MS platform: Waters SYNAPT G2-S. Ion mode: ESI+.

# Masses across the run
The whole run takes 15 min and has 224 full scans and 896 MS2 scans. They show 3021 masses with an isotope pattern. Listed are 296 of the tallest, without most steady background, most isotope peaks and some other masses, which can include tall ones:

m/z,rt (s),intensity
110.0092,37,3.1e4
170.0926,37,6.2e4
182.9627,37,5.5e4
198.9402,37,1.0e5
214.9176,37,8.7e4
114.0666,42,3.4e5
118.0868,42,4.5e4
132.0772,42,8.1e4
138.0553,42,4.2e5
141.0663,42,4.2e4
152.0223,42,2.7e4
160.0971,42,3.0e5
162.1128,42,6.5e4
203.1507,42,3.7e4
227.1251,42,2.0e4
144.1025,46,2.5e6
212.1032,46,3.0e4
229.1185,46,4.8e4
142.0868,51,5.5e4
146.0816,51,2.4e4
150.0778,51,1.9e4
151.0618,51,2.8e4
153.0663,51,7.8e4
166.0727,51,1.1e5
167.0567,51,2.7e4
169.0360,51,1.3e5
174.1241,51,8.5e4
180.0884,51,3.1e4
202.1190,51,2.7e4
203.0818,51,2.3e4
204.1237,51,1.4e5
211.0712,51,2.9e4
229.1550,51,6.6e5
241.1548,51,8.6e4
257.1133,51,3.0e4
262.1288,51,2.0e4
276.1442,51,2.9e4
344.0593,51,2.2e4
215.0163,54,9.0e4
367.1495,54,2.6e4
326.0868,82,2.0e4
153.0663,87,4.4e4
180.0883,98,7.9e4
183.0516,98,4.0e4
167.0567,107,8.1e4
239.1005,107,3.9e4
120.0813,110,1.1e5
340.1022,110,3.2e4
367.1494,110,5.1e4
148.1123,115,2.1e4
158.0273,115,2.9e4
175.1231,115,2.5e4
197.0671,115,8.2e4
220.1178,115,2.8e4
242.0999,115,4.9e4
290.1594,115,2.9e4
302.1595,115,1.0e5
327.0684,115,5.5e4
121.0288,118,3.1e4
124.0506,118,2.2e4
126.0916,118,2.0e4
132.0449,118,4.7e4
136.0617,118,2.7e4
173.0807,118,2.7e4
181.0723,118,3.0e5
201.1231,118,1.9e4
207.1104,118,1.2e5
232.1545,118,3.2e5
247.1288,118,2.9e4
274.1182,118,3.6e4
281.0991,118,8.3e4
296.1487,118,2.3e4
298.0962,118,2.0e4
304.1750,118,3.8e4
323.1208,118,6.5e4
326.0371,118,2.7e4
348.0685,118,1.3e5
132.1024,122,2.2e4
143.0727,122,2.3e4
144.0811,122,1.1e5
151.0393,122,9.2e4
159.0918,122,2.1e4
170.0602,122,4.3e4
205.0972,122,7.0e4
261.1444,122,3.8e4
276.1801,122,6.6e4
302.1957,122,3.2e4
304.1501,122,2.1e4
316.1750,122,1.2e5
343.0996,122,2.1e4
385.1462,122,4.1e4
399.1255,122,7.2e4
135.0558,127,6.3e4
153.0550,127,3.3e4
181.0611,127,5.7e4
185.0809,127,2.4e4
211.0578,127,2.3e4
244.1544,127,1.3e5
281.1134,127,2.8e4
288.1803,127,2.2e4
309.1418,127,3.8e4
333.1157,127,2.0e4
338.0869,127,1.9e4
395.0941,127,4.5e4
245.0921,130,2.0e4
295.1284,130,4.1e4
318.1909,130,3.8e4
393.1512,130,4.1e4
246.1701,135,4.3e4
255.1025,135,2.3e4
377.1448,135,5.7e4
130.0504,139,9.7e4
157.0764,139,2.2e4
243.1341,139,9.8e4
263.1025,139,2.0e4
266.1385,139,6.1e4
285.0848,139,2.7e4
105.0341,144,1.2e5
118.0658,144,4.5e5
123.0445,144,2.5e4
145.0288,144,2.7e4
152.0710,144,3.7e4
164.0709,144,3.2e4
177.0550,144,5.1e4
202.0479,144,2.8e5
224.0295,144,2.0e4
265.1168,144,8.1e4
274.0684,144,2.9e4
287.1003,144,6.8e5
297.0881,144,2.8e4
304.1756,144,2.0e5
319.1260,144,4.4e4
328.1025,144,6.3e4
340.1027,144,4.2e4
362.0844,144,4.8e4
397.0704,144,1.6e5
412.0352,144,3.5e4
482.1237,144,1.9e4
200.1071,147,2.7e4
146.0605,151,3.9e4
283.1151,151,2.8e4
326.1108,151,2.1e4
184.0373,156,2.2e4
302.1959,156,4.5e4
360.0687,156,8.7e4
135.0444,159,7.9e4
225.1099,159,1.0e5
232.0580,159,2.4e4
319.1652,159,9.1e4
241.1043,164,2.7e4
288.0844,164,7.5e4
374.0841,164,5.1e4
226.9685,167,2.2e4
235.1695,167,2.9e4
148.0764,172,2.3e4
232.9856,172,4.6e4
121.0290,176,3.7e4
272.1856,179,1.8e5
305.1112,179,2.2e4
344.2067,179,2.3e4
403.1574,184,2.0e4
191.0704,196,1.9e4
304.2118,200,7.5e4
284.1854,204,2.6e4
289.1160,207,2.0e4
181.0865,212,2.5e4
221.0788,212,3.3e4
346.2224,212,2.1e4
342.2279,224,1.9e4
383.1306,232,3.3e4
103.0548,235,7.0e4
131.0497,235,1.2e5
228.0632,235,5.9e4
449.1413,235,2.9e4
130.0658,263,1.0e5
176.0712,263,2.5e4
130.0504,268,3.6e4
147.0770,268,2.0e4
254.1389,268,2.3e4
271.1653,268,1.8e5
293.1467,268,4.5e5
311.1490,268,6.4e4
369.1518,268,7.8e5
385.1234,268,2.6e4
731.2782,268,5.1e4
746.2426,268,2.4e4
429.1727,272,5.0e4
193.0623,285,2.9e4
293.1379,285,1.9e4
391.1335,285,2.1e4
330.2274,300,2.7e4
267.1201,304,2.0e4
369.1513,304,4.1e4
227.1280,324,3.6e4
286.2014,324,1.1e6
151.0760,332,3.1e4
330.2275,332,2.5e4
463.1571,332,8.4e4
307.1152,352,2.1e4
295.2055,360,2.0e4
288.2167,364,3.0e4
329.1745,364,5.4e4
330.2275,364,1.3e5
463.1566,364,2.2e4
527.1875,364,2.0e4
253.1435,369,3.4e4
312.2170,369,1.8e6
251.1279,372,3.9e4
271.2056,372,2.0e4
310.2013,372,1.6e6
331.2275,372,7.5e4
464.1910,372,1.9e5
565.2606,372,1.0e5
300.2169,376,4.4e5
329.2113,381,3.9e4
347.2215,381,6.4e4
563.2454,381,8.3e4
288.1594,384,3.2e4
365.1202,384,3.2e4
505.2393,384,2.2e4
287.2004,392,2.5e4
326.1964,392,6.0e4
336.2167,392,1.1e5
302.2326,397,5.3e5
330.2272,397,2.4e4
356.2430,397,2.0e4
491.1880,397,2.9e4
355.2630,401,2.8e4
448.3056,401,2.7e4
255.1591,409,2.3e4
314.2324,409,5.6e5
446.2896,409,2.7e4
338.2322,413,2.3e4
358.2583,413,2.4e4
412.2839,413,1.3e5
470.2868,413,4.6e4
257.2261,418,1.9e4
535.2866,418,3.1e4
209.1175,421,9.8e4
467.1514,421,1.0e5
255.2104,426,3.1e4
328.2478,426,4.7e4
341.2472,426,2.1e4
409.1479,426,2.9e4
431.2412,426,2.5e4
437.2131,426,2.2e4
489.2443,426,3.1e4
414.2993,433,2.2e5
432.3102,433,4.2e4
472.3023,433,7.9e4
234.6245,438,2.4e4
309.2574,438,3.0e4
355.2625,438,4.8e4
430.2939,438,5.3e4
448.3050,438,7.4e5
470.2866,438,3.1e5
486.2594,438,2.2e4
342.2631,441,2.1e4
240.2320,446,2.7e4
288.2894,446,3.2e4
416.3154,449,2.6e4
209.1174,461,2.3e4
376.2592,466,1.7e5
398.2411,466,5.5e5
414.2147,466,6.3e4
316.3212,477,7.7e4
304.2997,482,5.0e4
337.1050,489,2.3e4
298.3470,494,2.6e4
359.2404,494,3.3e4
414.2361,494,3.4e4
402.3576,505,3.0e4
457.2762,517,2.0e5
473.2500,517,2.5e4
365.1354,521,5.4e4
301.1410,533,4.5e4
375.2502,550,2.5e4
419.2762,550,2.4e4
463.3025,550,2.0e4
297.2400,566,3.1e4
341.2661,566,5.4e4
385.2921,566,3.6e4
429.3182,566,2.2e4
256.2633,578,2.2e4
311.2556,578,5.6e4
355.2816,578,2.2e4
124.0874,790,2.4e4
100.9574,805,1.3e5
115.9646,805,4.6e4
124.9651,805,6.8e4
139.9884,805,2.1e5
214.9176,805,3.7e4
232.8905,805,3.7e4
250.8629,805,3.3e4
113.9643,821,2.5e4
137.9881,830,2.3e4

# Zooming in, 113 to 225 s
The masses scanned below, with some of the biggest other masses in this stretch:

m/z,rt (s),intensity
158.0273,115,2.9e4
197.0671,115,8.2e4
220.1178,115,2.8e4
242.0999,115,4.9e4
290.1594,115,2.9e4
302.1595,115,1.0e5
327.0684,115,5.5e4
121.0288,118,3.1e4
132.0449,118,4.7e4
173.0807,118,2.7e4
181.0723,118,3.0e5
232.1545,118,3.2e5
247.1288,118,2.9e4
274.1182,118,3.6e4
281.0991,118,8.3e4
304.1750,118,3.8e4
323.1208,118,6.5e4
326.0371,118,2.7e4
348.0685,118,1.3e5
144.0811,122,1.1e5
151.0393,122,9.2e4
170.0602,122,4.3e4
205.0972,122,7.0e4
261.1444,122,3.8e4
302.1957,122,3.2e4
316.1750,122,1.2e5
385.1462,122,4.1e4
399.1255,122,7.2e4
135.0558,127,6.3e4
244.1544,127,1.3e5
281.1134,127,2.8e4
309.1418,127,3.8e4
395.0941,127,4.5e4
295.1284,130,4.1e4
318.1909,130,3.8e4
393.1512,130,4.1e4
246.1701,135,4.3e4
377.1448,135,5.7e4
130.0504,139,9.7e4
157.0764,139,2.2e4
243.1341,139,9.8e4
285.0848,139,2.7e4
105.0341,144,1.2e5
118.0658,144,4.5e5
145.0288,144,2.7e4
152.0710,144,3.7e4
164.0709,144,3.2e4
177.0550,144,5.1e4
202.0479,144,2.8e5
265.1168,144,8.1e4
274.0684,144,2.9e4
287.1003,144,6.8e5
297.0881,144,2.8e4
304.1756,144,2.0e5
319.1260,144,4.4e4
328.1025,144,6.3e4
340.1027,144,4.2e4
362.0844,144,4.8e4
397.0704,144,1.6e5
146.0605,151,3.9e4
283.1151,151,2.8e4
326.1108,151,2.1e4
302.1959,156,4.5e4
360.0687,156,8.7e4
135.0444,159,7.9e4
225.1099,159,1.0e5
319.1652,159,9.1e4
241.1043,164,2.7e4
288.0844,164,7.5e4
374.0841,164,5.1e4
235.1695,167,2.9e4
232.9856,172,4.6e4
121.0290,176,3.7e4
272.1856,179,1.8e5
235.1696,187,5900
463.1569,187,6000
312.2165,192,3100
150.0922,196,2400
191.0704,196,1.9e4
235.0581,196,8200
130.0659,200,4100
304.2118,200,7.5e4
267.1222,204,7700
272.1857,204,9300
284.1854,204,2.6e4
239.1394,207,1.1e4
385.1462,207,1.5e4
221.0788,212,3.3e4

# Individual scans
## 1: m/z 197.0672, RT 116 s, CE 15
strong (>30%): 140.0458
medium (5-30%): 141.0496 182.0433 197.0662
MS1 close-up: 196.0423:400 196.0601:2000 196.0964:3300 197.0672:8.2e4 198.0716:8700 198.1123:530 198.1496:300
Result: C7H9N4O3+; most likely C7H8N4O3 as [M+H]+. No structure assigned. Estimated probability 0.93. Likely class: Imidazopyrimidines. A better scan would help confirm this.
Structure candidates for C7H8N4O3 [M+H]+, most likely first: 1,7-dimethyluric acid, Cn1c(=O)[nH]c2[nH]c(=O)n(C)c2c1=O: 0.41; COc1nc2[nH]c(O)nc2c(=O)n1C (in silico): 0.05; 1,9-dimethyluric acid, Cn1c(=O)[nH]c2c([nH]c(=O)n2C)c1=O: 0.04; none of these: 0.50

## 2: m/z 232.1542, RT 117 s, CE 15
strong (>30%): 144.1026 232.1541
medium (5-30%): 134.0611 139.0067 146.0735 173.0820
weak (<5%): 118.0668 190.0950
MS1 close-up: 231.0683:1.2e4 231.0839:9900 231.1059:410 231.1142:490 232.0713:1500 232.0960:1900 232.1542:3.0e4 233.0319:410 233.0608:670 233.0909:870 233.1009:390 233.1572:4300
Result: Precursor loses C3H9N to 173.0820. Tentative composition C11H22NO4+. Estimated probability 0.60.

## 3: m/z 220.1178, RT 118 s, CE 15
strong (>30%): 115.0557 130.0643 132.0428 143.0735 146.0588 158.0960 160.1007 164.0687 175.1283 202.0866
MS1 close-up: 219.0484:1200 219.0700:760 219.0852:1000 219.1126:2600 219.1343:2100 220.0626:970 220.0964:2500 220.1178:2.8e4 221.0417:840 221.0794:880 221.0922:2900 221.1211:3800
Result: Ion formula C9H18NO5+; adduct and structure open. A better scan would help confirm this. Much of the strong signal is not assigned to this ion.

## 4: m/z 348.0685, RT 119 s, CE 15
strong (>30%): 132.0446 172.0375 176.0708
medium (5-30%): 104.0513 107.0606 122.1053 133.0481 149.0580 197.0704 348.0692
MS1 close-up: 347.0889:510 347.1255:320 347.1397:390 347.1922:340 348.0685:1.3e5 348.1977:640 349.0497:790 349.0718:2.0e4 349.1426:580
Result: Precursor loses C6H8O6 to 172.0375. C14H15NNaO8+; most likely C14H15NO8 as [M+Na]+. No structure assigned. Estimated probability 0.72. Likely class: Organooxygen compounds. A better scan would help confirm this.

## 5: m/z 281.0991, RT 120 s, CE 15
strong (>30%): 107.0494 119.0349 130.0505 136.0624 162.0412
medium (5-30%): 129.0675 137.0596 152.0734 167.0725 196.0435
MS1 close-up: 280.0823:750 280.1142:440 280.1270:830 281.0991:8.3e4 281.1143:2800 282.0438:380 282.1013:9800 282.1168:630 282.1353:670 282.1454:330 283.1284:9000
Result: Tentative composition C10H13N6O4+. Estimated probability 0.84.
Structure candidates for C10H12N6O4 [M+H]+, most likely first: 3-hydroxy-2-(7H-purin-6-ylcarbamoylamino)butanoic acid, CC(O)C(NC(=O)Nc1ncnc2nc[nH]c12)C(=O)O: 0.29; 5-(6-aminopurin-9-yl)-3,4-dihydroxyoxolane-2-carboxamide, NC(=O)C1OC(n2cnc3c(N)ncnc32)C(O)C1O: 0.05; none of these: 0.66

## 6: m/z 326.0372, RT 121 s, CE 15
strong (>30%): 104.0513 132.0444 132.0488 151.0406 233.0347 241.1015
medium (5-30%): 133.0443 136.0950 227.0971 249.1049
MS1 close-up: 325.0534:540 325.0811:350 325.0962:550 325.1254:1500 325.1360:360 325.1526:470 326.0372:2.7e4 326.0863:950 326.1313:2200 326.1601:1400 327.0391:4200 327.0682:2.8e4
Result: Tentative composition C11H12N5O3S2+. A better scan would help confirm this.

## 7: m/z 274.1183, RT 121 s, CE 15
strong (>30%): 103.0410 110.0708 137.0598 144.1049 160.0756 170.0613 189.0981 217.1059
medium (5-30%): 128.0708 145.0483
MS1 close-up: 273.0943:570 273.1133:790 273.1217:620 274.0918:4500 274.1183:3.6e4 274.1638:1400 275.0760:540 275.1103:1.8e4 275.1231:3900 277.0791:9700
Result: C14H16N3O3+; most likely C14H15N3O3 as [M+H]+. No structure assigned. Estimated probability 0.92. Likely class: Carboxylic acids and derivatives. A better scan would help confirm this.
Structure candidates for C14H15N3O3 [M+H]+, most likely first: O=C(Cc1ccccc1)NC(Cc1cnc[nH]1)C(=O)O: 0.45; none of these: 0.55

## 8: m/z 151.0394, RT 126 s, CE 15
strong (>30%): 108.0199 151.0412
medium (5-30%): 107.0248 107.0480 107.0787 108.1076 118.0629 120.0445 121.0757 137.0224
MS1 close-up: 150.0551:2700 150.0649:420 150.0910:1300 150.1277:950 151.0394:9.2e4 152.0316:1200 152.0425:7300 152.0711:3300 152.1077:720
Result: Tentative composition C8H7O3+. A better scan would help confirm this. Estimated probability 0.73.
Structure candidates for C8H6O3 [M+H]+, most likely first: Cc1cc(O)c2c(c1C=O)O2: 0.04; 2-acetyl-4-methyl-3-oxabicyclo[3.1.0]hexa-1,4-dien-6-one, CC(=O)c1oc(C)c2c(=O)c12: 0.03; 3-acetylcyclohexa-3,5-diene-1,2-dione, CC(=O)C1=CC=CC(=O)C1=O: 0.03; none of these: 0.90

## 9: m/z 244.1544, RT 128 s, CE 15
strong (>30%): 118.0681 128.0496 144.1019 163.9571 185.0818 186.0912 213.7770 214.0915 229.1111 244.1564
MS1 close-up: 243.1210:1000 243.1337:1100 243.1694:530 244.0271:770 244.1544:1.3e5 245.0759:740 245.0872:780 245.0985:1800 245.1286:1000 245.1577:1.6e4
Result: Precursor loses C3H9N to 185.0818. Tentative composition C12H22NO4+. A better scan would help confirm this. Much of the strong signal is not assigned to this ion.

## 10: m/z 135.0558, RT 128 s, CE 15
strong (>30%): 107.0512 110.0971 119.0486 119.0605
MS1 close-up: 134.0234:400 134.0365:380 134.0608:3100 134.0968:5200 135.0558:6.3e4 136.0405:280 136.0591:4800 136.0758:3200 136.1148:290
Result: Tentative composition C7H7N2O+. A better scan would help confirm this.

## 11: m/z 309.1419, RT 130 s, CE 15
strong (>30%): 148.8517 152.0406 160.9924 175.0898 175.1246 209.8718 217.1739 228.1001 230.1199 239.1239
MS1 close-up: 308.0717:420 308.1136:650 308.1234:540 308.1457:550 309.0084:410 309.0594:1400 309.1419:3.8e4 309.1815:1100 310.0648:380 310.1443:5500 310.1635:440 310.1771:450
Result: No formula scored well. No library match.

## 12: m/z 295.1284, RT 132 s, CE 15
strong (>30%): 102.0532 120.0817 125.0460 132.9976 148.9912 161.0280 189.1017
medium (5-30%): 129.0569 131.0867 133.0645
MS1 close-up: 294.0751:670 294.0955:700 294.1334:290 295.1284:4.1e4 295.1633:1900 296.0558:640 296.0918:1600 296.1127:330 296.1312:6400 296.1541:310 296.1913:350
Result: Tentative composition C14H19N2O5+. Much of the strong signal is not assigned to this ion.

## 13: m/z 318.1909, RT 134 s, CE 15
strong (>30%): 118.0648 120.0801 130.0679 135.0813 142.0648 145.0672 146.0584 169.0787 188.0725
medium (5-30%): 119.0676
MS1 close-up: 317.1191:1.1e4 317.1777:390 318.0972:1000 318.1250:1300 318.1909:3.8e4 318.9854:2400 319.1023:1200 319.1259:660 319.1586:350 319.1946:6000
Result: Ion formula C15H28NO6+; adduct and structure open. A better scan would help confirm this. Much of the strong signal is not assigned to this ion.

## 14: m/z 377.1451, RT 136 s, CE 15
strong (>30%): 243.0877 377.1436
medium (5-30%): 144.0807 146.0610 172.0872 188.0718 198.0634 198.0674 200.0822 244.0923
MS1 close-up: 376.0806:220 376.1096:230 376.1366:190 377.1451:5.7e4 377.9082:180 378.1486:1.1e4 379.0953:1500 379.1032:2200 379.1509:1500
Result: Likely Riboflavin, Cc1cc2nc3c(=O)[nH]c(=O)nc-3n(CC(O)C(O)C(O)CO)c2cc1C (C17H20N4O6, [M+H]+). Estimated probability 0.83.
Structure candidates for C17H20N4O6 [M+H]+, most likely first: Riboflavin, Cc1cc2nc3c(=O)[nH]c(=O)nc-3n(CC(O)C(O)C(O)CO)c2cc1C: 0.83; none of these: 0.17

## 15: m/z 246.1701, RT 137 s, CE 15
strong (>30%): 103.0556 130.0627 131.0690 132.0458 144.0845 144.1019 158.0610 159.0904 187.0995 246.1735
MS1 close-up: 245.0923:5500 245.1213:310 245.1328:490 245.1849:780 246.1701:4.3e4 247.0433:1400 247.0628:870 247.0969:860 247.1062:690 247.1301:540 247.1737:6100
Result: Tentative composition C12H24NO4+. A better scan would help confirm this.

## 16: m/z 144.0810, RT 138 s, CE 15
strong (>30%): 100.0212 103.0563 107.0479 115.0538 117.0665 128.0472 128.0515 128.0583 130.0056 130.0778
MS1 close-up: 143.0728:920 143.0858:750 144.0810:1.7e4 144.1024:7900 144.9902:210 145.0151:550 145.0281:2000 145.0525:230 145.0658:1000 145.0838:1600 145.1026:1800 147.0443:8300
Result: Ion formula C10H10N+; adduct and structure open. A better scan would help confirm this. Much of the strong signal is not assigned to this ion.

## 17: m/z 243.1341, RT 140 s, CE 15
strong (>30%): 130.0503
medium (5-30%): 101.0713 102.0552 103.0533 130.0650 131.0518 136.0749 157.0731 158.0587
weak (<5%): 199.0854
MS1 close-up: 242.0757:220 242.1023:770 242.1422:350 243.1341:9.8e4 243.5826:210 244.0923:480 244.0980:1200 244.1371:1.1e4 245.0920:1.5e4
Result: C11H19N2O4+; most likely C11H18N2O4 as [M+H]+. No structure assigned. Estimated probability 0.90. Likely class: Carboxylic acids and derivatives.
Structure candidates for C11H18N2O4 [M+H]+, most likely first: C=CCCCC(=O)NC(CCC(N)=O)C(=O)O (in silico): 0.16; none of these: 0.84

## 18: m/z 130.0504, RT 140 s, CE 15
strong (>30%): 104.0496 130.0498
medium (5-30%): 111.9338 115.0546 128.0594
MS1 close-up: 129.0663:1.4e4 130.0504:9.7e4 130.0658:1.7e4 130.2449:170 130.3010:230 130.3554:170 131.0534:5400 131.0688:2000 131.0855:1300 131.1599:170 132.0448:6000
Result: Appears at about the same time as scan 17, which has this ion among its fragments, so it may be a piece formed before the scan. Without that clue: Tentative composition C5H8NO3+. Possibly formed in the source. Much of the strong signal is not assigned to this ion.

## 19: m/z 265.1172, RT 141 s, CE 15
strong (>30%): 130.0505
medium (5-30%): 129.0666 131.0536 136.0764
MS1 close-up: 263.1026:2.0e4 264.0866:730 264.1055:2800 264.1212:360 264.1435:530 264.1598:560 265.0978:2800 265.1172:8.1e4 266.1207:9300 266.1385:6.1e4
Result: Elutes with scan 17, and the two masses fit one molecule, C11H18N2O4, as [M+H]+ there and [M+Na]+ here. The ion is then C11H18N2NaO4+.

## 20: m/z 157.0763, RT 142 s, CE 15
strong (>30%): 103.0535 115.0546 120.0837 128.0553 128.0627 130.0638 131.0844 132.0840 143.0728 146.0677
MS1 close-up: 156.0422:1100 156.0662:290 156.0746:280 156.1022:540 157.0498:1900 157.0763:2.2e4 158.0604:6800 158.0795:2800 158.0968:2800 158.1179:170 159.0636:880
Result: Ion formula C10H9N2+; adduct and structure open. A better scan would help confirm this. Much of the strong signal is not assigned to this ion.

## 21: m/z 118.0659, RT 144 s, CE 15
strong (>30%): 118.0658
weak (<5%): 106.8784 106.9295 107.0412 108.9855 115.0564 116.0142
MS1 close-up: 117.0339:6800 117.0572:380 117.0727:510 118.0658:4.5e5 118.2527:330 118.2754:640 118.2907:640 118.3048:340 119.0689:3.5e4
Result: Tentative composition C8H8N+. A better scan would help confirm this.

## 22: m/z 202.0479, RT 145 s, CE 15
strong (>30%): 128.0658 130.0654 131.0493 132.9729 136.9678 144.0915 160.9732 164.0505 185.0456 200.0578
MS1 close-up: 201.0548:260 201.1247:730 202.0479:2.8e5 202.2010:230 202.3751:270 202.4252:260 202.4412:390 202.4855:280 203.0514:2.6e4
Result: Tentative composition C9H9NNaO3+. This ion alone may not settle the call. Much of the strong signal is not assigned to this ion.

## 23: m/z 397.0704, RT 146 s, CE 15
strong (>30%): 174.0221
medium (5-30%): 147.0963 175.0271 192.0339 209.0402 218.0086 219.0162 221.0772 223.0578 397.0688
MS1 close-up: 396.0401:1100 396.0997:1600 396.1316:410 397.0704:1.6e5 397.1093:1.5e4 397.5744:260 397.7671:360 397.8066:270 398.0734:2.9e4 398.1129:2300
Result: Ranked ion formulas (unconfirmed): C16H17N2O8S+ 0.34. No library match.

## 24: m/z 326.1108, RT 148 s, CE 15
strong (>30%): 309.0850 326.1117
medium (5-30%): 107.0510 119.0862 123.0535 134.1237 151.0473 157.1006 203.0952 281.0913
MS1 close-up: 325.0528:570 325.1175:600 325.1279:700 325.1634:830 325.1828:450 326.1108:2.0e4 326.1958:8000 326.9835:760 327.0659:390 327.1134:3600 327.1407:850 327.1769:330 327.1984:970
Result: Precursor loses NH3 to 309.0850, CH3NO to 281.0913. Likely indol-3-ylacetylglutamine, NC(=O)CCC(NC(=O)Cc1c[nH]c2ccccc12)C(=O)O (C15H17N3O4, [M+Na]+). A better scan would help confirm this. Estimated probability 0.70.
Structure candidates for C15H17N3O4 [M+Na]+, most likely first: indol-3-ylacetylglutamine, NC(=O)CCC(NC(=O)Cc1c[nH]c2ccccc12)C(=O)O: 0.70; NC(=O)CCC(NC(=O)Cc1cc2ccccc2[nH]1)C(=O)O: 0.03; none of these: 0.27

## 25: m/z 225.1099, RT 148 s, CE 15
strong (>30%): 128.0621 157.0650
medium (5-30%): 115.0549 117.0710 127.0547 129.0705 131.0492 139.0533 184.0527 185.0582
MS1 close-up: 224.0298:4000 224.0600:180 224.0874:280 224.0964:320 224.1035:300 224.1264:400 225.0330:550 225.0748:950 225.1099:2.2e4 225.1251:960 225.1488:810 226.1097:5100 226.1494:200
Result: No formula scored well. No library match.

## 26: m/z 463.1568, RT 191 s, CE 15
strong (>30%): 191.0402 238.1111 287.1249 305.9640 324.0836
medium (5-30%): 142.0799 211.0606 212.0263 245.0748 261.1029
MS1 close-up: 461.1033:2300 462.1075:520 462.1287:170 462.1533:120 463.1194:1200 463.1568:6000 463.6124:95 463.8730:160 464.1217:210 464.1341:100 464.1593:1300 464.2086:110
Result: Precursor loses C6H8O6 to 287.1249. Ion formula C21H28NaO10+; adduct and structure open. A better scan would help confirm this.

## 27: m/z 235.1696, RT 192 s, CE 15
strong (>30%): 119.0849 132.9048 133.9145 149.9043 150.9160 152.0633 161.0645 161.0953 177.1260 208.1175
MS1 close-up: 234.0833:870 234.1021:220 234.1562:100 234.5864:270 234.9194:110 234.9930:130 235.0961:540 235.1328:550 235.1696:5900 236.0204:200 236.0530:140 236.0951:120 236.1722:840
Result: Tentative composition C15H23O2+. Much of the strong signal is not assigned to this ion.

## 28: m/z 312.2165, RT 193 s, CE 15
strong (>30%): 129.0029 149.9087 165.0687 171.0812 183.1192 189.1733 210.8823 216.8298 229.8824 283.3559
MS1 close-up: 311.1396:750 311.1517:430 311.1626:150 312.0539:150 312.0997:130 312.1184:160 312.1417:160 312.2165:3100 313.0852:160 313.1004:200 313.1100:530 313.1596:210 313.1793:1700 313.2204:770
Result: Tentative composition C17H30NO4+. A better scan would help confirm this. Much of the strong signal is not assigned to this ion.

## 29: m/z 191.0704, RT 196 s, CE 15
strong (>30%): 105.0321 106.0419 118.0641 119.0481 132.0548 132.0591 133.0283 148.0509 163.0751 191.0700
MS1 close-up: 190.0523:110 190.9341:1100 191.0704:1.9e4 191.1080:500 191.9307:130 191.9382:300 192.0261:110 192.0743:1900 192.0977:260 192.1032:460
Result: Precursor loses CO to 163.0751. Ion formula C11H11O3+; adduct and structure open. Much of the strong signal is not assigned to this ion.

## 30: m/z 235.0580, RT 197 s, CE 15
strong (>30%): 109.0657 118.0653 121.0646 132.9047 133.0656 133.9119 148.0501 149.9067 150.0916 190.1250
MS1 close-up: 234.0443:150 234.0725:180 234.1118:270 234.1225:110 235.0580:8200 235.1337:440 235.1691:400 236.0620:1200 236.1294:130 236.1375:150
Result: No formula scored well. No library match.

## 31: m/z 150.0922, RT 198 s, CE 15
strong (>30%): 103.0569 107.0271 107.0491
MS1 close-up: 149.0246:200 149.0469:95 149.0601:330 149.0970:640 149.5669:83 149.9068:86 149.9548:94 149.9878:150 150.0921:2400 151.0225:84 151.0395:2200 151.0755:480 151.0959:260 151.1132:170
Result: Ion formula C9H12NO+; adduct and structure open. A better scan would help confirm this. Much of the strong signal is not assigned to this ion.

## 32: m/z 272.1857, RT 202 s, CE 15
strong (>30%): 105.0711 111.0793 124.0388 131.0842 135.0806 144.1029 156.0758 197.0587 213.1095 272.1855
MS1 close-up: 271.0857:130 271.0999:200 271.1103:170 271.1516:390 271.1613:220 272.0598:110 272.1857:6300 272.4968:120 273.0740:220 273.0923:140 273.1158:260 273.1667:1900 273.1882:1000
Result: Small ions: 144.1029 C7H14NO2+. Ranked ion formulas (unconfirmed): C14H26NO4+ 0.22. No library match.

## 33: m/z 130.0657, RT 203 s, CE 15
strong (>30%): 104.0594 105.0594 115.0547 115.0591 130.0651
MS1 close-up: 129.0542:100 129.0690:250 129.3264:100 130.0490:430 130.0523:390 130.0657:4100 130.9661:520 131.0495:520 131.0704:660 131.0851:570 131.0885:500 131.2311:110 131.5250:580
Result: Ion formula C9H8N+; adduct and structure open. Possibly formed in the source.

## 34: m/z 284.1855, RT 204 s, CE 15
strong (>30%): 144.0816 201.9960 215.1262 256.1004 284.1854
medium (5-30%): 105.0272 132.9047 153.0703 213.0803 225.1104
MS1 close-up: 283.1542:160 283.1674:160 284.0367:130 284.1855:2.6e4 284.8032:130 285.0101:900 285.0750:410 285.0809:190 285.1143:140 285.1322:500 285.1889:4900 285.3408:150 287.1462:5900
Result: Tentative composition C15H26NO4+. A better scan would help confirm this. Much of the strong signal is not assigned to this ion.

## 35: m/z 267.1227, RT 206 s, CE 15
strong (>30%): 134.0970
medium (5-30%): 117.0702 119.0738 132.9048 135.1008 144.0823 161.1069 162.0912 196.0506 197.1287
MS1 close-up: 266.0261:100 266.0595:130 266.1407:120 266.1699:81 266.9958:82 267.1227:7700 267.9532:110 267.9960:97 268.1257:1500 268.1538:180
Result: Tentative composition C14H19O5+. A better scan would help confirm this. Much of the strong signal is not assigned to this ion.

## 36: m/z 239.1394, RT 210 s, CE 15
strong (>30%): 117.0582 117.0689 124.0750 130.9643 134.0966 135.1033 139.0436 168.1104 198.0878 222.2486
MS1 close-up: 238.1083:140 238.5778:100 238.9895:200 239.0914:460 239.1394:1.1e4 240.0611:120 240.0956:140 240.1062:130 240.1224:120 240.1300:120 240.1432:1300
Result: Ion formula C12H19N2O3+; adduct and structure open. A better scan would help confirm this. Much of the strong signal is not assigned to this ion.

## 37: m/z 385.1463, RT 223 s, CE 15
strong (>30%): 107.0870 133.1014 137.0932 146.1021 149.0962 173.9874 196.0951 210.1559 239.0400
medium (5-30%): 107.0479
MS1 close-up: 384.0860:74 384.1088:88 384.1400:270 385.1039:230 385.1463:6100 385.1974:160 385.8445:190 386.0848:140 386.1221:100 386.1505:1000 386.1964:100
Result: Small ions: 133.1014 C10H13+, 107.0870 C8H11+. No formula scored well. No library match.

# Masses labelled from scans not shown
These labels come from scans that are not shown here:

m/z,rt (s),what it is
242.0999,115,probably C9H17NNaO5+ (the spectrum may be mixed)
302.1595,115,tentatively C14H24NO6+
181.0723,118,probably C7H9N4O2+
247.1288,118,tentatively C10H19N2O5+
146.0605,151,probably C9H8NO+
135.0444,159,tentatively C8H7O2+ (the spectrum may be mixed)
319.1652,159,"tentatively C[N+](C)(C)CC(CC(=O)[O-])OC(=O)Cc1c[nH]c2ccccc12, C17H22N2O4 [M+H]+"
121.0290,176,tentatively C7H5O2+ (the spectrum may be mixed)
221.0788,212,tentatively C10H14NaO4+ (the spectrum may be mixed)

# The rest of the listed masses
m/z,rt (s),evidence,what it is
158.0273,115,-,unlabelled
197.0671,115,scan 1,probably C7H8N4O3 [M+H]+
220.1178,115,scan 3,probably C9H18NO5+ (the spectrum may be mixed)
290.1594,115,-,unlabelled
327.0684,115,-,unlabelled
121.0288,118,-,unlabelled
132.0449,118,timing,probably an in-source fragment of the molecule that gives 348.0685 (C14H15NO8)
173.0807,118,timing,probably an in-source fragment of the molecule that gives 232.1545 (tentatively C11H22NO4+)
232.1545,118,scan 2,tentatively C11H22NO4+
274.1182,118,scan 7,probably C14H15N3O3 [M+H]+
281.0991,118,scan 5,tentatively C10H13N6O4+
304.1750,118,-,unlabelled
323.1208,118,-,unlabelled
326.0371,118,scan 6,tentatively C11H12N5O3S2+
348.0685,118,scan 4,probably C14H15NO8 [M+Na]+
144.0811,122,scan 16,probably C10H10N+ (the spectrum may be mixed)
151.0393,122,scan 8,"tentatively C8H7O3+, in a PEG-type series, so probably a contaminant"
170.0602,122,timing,probably an in-source fragment of the molecule that gives 274.1182 (C14H15N3O3)
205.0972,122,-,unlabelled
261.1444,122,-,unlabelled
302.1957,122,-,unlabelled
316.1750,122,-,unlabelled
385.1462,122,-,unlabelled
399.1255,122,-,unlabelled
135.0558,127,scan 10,tentatively C7H7N2O+
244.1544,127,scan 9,tentatively C12H22NO4+ (the spectrum may be mixed)
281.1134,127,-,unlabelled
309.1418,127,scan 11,unlabelled
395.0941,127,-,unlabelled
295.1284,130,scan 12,tentatively C14H19N2O5+ (the spectrum may be mixed)
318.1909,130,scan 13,probably C15H28NO6+ (the spectrum may be mixed)
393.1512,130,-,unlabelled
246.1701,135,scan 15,tentatively C12H24NO4+
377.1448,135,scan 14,"likely Riboflavin, C17H20N4O6 [M+H]+"
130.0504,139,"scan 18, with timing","C5H8NO3+, probably an in-source fragment of the molecule that gives 243.1341 (C11H18N2O4)"
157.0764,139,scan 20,probably C10H9N2+ (the spectrum may be mixed)
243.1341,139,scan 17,probably C11H18N2O4 [M+H]+
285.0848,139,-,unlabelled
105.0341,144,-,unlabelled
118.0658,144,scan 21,tentatively C8H8N+
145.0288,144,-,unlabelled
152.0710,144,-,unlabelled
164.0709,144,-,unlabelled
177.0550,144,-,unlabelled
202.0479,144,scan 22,tentatively C9H9NNaO3+ (the spectrum may be mixed)
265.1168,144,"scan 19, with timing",probably [M+Na]+ of the molecule that gives 243.1341 (C11H18N2O4)
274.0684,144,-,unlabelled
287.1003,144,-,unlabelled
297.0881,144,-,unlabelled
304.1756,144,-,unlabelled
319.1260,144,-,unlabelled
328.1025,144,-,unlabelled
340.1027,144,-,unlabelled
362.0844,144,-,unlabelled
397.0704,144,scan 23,unlabelled
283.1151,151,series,"likely an ethoxylated polymer, in a series with steps of C2H4O"
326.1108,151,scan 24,"likely indol-3-ylacetylglutamine, C15H17N3O4 [M+Na]+"
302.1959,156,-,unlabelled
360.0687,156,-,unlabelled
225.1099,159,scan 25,unlabelled
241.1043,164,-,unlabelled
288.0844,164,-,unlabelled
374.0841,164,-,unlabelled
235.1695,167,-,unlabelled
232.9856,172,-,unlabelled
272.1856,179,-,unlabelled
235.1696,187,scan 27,tentatively C15H23O2+ (the spectrum may be mixed)
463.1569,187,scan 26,probably C21H28NaO10+
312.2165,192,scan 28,tentatively C17H30NO4+ (the spectrum may be mixed)
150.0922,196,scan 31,probably C9H12NO+ (the spectrum may be mixed)
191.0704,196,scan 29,probably C11H11O3+ (the spectrum may be mixed)
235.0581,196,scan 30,unlabelled
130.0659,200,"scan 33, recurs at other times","probably C9H8N+ (perhaps background, or a peak's tail)"
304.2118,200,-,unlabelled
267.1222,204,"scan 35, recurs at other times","tentatively C14H19O5+ (the spectrum may be mixed) (perhaps background, or a peak's tail)"
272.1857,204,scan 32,unlabelled
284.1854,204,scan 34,tentatively C15H26NO4+ (the spectrum may be mixed)
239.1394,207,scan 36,probably C12H19N2O3+ (the spectrum may be mixed)
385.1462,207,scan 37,unlabelled

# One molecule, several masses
- At 118 s, 2 masses probably come from one molecule, C14H15NO8: 348.0685 [M+Na]+ and 132.0449 fragment.
- At 118 s, 2 masses probably come from one molecule, C14H15N3O3: 274.1182 [M+H]+ and 170.0602 fragment.
- At 139 s, 3 masses probably come from one molecule, C11H18N2O4: 243.1341 [M+H]+, 265.1168 [M+Na]+ and 130.0504 fragment.